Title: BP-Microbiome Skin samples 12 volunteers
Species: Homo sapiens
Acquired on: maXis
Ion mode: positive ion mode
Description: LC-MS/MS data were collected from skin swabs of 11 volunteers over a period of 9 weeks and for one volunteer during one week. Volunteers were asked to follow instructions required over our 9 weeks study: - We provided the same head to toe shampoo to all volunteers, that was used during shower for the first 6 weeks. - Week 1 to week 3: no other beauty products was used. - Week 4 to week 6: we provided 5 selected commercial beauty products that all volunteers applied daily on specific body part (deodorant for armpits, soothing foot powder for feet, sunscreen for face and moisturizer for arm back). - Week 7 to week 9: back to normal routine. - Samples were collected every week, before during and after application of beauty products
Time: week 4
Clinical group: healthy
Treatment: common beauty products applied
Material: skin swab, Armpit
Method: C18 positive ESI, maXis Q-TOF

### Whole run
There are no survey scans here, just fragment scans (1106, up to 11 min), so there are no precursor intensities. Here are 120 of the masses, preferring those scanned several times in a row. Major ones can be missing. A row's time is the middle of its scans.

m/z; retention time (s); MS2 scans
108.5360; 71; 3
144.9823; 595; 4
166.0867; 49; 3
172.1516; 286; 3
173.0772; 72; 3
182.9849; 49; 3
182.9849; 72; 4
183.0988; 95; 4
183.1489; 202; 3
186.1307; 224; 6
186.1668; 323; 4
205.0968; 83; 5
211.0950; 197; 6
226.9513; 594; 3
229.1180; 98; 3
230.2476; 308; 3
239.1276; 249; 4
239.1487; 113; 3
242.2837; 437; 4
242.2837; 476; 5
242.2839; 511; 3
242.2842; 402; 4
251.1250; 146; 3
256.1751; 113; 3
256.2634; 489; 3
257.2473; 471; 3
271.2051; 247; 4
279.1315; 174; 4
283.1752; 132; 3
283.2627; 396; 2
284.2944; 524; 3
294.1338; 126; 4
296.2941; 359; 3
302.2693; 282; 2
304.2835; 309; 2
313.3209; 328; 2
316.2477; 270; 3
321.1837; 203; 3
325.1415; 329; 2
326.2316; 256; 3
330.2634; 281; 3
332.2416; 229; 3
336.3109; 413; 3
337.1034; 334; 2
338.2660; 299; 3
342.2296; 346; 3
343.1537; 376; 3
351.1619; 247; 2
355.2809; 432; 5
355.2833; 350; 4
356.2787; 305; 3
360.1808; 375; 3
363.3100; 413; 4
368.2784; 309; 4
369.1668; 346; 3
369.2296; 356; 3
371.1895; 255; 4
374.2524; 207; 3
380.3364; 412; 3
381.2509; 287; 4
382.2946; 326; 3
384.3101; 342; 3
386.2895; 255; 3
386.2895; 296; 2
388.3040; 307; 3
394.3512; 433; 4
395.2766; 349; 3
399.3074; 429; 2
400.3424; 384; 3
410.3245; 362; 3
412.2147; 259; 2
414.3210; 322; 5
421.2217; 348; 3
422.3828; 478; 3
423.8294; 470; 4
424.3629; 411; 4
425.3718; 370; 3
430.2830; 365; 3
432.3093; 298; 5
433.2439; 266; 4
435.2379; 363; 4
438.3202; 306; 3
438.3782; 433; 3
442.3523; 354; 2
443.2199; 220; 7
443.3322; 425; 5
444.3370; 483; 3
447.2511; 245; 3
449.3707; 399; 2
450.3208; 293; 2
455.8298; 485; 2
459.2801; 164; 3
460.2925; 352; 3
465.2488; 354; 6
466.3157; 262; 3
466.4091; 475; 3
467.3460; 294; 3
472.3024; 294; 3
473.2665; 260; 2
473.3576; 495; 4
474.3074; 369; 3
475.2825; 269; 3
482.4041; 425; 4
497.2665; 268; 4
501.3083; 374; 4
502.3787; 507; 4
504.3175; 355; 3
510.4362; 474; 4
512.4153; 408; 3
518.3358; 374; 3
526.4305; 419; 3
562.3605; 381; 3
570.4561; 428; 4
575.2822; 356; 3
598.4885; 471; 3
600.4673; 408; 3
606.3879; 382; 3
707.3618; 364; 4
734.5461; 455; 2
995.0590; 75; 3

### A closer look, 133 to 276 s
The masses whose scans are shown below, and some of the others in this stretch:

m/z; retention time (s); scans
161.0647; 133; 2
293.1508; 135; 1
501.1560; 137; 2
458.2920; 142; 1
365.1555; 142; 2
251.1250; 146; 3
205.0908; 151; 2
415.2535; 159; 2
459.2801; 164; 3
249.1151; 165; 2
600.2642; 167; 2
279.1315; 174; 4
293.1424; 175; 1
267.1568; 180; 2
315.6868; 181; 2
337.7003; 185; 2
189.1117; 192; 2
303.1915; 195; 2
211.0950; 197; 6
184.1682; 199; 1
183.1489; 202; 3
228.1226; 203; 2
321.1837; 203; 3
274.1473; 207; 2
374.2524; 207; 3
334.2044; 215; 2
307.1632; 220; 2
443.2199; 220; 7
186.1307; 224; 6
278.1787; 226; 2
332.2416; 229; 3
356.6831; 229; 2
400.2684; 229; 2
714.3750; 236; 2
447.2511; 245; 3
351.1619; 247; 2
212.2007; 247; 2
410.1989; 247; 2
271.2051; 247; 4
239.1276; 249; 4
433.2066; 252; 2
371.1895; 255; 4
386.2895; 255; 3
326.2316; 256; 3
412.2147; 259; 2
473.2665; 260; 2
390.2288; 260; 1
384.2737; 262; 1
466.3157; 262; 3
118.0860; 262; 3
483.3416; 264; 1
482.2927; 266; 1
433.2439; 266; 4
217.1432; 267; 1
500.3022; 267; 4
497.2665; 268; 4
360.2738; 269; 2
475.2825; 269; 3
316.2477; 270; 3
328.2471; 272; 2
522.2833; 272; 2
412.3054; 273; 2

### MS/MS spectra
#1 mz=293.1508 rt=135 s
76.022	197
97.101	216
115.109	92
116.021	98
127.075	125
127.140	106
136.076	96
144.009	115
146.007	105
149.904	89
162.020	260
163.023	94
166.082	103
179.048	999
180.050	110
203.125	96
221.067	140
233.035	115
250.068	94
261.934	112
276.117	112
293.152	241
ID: Tentatively S-(1-hydroxy-3-methylhexan-3-yl)-cysteinylglycine, CCCC(C)(CCO)SCC(N)C(=O)NCC(=O)O or a related isomer (C12H24N2O4S, [M+H]+). This scan alone may not settle the call.
Peak assignments:
293.152: C12H25N2O4S+ precursor
179.048: C5H11N2O3S+
136.076: C8H10NO+
127.075: C7H11O2+
97.101: C7H13+
76.022: C2H6NS+

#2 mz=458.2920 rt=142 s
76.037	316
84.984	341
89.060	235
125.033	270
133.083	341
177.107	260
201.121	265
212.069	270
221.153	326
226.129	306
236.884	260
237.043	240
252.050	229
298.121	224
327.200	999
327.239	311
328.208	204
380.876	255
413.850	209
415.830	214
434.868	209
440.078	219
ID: Small ions: 89.060 C4H9O2+. Possible markers: 89.060 (polyethylene glycol unit).

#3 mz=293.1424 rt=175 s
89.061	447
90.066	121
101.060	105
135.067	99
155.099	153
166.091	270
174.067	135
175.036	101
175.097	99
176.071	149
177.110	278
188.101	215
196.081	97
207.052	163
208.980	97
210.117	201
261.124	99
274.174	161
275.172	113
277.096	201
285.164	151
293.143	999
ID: Small ions: 89.061 C4H9O2+. Possible markers: 89.061 (polyethylene glycol unit).

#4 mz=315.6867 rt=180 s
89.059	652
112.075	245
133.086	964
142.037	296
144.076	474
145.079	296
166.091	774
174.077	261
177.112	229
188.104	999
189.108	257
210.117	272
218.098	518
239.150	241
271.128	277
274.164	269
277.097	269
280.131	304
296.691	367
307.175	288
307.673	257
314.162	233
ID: Small ions: 89.059 C4H9O2+. Possible markers: 89.059 (polyethylene glycol unit).

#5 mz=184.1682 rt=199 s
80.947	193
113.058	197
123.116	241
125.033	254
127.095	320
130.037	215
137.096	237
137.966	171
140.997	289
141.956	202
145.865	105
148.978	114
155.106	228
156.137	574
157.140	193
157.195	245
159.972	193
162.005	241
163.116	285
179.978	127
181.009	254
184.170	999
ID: Mass differences fit C2H4 to 156.137.

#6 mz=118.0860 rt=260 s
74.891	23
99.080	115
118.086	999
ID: Ion formula probably C5H12NO2+. This scan alone may not settle the call.

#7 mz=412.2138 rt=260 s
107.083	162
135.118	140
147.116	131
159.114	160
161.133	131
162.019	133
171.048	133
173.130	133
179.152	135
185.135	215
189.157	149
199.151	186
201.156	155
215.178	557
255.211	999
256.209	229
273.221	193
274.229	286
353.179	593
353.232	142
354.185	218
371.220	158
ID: Ion formula probably C21H34NO5S+. This ion alone may not settle the call.
Peak assignments:
353.232: C20H33O5+ (CHNS lost)
353.179: C19H29O4S+ (C2H5NO lost)
273.221: C19H29O+
256.209: C15H30NS+
255.211: C19H27+
215.178: C16H23+
199.151: C12H23S+
185.135: C11H21S+
171.048: C8H11O2S+
161.133: C12H17+
147.116: C11H15+
135.118: C10H15+

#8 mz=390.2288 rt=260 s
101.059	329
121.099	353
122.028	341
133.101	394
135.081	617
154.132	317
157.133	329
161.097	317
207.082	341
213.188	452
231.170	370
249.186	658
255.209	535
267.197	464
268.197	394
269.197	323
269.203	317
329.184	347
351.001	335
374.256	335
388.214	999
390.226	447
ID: Small ions: 133.101 C10H13+.

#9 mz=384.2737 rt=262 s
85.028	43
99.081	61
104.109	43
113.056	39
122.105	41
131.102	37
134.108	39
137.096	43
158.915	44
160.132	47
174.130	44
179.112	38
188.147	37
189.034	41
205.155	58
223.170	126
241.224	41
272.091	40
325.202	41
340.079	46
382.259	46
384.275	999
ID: Ion formula probably C21H38NO5+.

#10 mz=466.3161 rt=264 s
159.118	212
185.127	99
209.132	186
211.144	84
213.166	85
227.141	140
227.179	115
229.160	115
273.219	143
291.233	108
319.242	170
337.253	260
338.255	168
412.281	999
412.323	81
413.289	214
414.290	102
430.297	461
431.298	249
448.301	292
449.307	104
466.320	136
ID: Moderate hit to glycocholic acid, OC1CCC2(C)C(C1)CC(O)C1C2CC(O)C2(C)C(C(C)CCC(=O)NCC(=O)O)CCC12; C26H43NO6 as [M+H]+. The formula is firmer than the structure.
Peak assignments:
466.320: C26H44NO6+ precursor
430.297: C26H40NO4+ (2 H2O lost)
413.289: C23H41O6+ (C3H3N lost)
338.255: C16H36NO6+
337.253: C24H33O+
319.242: C24H31+
229.160: C16H21O+
227.179: C17H23+
227.141: C16H19O+
209.132: C16H17+

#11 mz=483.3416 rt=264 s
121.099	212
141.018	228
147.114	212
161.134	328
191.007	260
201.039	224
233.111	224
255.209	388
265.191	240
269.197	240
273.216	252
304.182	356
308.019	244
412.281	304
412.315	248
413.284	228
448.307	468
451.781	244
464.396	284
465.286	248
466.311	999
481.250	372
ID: Comes out with scan 10, and together they fit one molecule, C26H43NO6, as [M+H]+ there and [M+NH4]+ here. So this ion is probably C26H47N2O6+.

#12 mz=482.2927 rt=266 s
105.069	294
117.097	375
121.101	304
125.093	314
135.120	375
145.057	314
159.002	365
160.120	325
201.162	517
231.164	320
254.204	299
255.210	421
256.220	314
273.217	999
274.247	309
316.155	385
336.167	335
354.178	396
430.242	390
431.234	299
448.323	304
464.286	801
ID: The ion is C26H44NO5S+. This ion alone may not settle the call. Some main peaks are unassigned, so the spectrum may be mixed.

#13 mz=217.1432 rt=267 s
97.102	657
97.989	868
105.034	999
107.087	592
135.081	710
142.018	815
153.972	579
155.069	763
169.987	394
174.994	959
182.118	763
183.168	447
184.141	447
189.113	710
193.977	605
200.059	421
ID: The ion is C11H21O4+. This scan alone may not settle the call.

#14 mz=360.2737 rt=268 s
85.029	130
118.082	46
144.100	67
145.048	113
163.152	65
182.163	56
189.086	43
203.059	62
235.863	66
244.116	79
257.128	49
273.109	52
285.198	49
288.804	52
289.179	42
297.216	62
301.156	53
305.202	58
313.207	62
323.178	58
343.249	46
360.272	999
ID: Ion formula probably C19H38NO5+.

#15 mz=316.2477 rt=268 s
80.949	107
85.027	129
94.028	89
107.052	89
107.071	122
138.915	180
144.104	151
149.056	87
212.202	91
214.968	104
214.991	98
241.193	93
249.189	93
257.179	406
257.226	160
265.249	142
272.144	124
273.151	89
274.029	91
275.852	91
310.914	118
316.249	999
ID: Ion formula probably C17H34NO4+.

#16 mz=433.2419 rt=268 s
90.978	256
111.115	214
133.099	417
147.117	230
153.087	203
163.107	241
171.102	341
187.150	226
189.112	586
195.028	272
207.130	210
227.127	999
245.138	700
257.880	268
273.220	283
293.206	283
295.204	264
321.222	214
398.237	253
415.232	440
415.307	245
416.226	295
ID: Ion formula probably C21H37O9+. This scan alone may not settle the call.

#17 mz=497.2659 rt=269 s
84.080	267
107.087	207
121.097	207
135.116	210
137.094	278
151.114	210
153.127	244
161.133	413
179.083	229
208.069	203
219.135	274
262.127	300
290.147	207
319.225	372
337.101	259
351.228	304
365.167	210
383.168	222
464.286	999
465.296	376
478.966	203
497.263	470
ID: Tentatively LTD4, CCCCCC=CCC=CC=CC=CC(SCC(N)C(=O)NCC(=O)O)C(O)CCCC(=O)O or a related isomer (C25H40N2O6S, [M+H]+). This scan alone may not settle the call.
Peak assignments:
497.263: C25H41N2O6S+ precursor
465.296: C25H41N2O6+ (S lost)
383.168: C23H27O3S+
365.167: C22H25N2OS+
219.135: C9H19N2O4+
161.133: C12H17+
153.127: C10H17O+
135.116: C10H15+
121.097: C4H13N2O2+
84.080: C5H10N+
Structure candidates for C25H40N2O6S [M+H]+, most likely first:
LTD4, CCCCCC=CCC=CC=CC=CC(SCC(N)C(=O)NCC(=O)O)C(O)CCCC(=O)O (36%)
none of these (64%)

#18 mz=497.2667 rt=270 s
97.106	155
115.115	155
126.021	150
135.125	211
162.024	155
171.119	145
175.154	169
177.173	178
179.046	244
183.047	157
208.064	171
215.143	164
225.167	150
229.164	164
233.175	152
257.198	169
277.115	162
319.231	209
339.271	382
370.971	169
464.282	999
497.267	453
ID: Ion formula probably C25H41N2O6S+. This scan alone may not settle the call.
Peak assignments:
497.267: C25H41N2O6S+ precursor
339.271: C21H39OS+
319.231: C17H35O3S+
233.175: C12H25O4+
225.167: C14H25S+
215.143: C15H19O+
208.064: C7H14NO4S+
183.047: C9H11O2S+
179.046: C8H7N2O3+
171.119: C10H19S+
126.021: C2H8NO3S+

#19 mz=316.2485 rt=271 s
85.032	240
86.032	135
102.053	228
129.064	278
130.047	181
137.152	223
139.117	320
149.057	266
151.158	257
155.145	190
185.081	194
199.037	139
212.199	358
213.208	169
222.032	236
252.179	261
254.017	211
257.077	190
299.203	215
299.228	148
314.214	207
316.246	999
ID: The ion is C17H34NO4+. This scan alone may not settle the call. Some main peaks are unassigned, so the spectrum may be mixed.

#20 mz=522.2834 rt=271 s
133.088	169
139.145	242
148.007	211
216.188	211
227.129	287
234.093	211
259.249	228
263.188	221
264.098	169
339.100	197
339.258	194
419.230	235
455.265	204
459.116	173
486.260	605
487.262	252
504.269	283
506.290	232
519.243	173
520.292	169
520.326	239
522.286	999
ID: Candidate ion formulas, none certain: C24H45NO9P+, score 0.69. If right, neutral C24H44NO9P, [M+H]+. Under C24H45NO9P+: fragments: 504.269 C24H43NO8P+, 486.260 C24H41NO7P+, 264.098 C10H19NO5P+, 234.093 C16H12NO+, 227.129 C12H19O4+. Mass differences fit H2O to 504.269, 2 H2O to 486.260.

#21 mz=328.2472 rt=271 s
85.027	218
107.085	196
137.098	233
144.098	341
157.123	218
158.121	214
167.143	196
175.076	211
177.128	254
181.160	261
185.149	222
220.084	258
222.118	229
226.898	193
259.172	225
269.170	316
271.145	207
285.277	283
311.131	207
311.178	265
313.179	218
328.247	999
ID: Ion formula probably C18H34NO4+. This scan alone may not settle the call. Some main peaks are unassigned, so the spectrum may be mixed.

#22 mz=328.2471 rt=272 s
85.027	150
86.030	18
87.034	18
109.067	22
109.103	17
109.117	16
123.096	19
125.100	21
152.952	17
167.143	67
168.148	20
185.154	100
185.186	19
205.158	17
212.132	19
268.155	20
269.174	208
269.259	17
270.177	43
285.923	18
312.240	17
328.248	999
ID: Ion formula probably C18H34NO4+. Likely class: Fatty Acyls.
Peak assignments:
328.248: C18H34NO4+ precursor
269.174: C15H25O4+ (C3H9N lost)
185.154: C11H21O2+
167.143: C11H19O+
109.103: C8H13+
85.027: C4H5O2+

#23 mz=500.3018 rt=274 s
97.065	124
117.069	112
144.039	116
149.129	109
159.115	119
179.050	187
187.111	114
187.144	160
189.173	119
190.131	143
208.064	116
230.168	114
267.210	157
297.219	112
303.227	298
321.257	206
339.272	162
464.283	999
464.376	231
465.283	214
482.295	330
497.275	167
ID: Tentatively Taurodeoxycholic acid, CC(CCC(=O)NCCS(=O)(=O)O)C1CCC2C3CCC4CC(O)CCC4(C)C3CC(O)C12C or a related isomer (C26H45NO6S, [M+H]+). Likely class: Steroids and steroid derivatives.
Peak assignments:
482.295: C26H44NO5S+ (H2O lost)
464.283: C26H42NO4S+ (2 H2O lost)
339.272: C21H39OS+
321.257: C24H33+
267.210: C20H27+
208.064: C7H14NO4S+
187.111: C13H15O+
179.050: C13H7O+
117.069: C9H9+
97.065: C6H9O+
Structure candidates for C26H45NO6S [M+H]+, most likely first:
Taurodeoxycholic acid, CC(CCC(=O)NCCS(=O)(=O)O)C1CCC2C3CCC4CC(O)CCC4(C)C3CC(O)C12C (25%)
Taurochenodeoxycholic acid, CC(CCC(=O)NCCS(=O)(=O)O)C1CCC2C3C(O)CC4CC(O)CCC4(C)C3CCC12C (4%)
none of these (71%)

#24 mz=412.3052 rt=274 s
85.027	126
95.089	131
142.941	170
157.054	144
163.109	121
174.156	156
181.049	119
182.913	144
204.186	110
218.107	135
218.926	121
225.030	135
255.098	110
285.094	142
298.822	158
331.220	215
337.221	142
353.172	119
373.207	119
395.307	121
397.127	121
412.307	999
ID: Ion formula probably C23H42NO5+. This scan alone may not settle the call. Some main peaks are unassigned, so the spectrum may be mixed.

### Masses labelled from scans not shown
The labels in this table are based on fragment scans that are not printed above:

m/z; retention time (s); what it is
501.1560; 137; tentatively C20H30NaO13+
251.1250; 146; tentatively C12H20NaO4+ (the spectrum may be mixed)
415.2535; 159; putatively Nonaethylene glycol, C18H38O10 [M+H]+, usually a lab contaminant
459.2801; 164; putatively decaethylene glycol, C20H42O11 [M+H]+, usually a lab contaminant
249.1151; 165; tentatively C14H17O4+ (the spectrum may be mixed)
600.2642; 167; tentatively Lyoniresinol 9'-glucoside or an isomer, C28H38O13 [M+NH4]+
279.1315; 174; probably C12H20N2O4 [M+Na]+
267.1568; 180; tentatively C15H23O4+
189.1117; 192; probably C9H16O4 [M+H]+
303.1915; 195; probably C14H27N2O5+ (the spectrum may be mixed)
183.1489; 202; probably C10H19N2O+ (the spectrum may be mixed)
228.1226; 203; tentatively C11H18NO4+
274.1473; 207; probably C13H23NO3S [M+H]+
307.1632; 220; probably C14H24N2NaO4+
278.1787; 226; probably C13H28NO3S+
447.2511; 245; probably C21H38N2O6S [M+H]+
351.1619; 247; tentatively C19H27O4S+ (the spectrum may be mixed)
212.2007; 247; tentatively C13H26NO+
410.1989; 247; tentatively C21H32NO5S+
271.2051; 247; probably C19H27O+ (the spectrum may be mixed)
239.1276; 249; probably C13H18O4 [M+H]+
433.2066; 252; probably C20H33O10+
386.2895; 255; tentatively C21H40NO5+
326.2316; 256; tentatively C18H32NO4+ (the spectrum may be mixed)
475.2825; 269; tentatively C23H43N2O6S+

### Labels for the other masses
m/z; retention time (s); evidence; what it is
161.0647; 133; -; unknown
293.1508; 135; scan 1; tentatively S-(1-hydroxy-3-methylhexan-3-yl)-cysteinylglycine or an isomer, C12H24N2O4S [M+H]+
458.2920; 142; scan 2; unknown
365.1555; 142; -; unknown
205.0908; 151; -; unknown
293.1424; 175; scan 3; unknown
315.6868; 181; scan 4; unknown
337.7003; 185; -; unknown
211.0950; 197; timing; probably [M+Na]+ of the molecule that gives 189.1117 (C9H16O4)
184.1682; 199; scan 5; unknown
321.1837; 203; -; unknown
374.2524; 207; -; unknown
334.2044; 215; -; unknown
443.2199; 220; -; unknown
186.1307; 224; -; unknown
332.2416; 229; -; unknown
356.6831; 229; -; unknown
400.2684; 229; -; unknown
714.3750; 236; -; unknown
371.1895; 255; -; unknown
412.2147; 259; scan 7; tentatively C21H34NO5S+
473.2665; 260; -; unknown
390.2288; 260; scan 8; unknown
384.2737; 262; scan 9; tentatively C21H38NO5+
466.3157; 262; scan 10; tentatively glycocholic acid or an isomer, C26H43NO6 [M+H]+
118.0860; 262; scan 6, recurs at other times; tentatively C5H12NO2+ (perhaps background, or a peak's tail)
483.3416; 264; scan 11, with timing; probably [M+NH4]+ of the molecule that gives 466.3157 (tentatively glycocholic acid or an isomer)
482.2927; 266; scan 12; probably C26H44NO5S+ (the spectrum may be mixed)
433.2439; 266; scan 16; tentatively C21H37O9+
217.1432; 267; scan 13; probably C11H21O4+
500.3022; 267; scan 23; tentatively Taurodeoxycholic acid or an isomer, C26H45NO6S [M+H]+
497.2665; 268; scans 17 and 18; tentatively LTD4 or an isomer, C25H40N2O6S [M+H]+
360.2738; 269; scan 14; tentatively C19H38NO5+
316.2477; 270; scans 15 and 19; tentatively C17H34NO4+
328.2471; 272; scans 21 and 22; tentatively C18H34NO4+ (the spectrum may be mixed)
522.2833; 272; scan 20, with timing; probably [M+Na]+ of the molecule that gives 500.3022 (tentatively Taurodeoxycholic acid or an isomer)
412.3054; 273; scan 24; tentatively C23H42NO5+ (the spectrum may be mixed)

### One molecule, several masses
- At 192 s, 2 masses probably come from one molecule, C9H16O4: 189.1117 [M+H]+ and 211.0950 [M+Na]+.
- At 262 s, 2 masses probably come from one molecule, tentatively glycocholic acid or an isomer (C26H43NO6): 466.3157 [M+H]+ and 483.3416 [M+NH4]+.
- At 267 s, 2 masses probably come from one molecule, tentatively Taurodeoxycholic acid or an isomer (C26H45NO6S): 500.3022 [M+H]+ and 522.2833 [M+Na]+.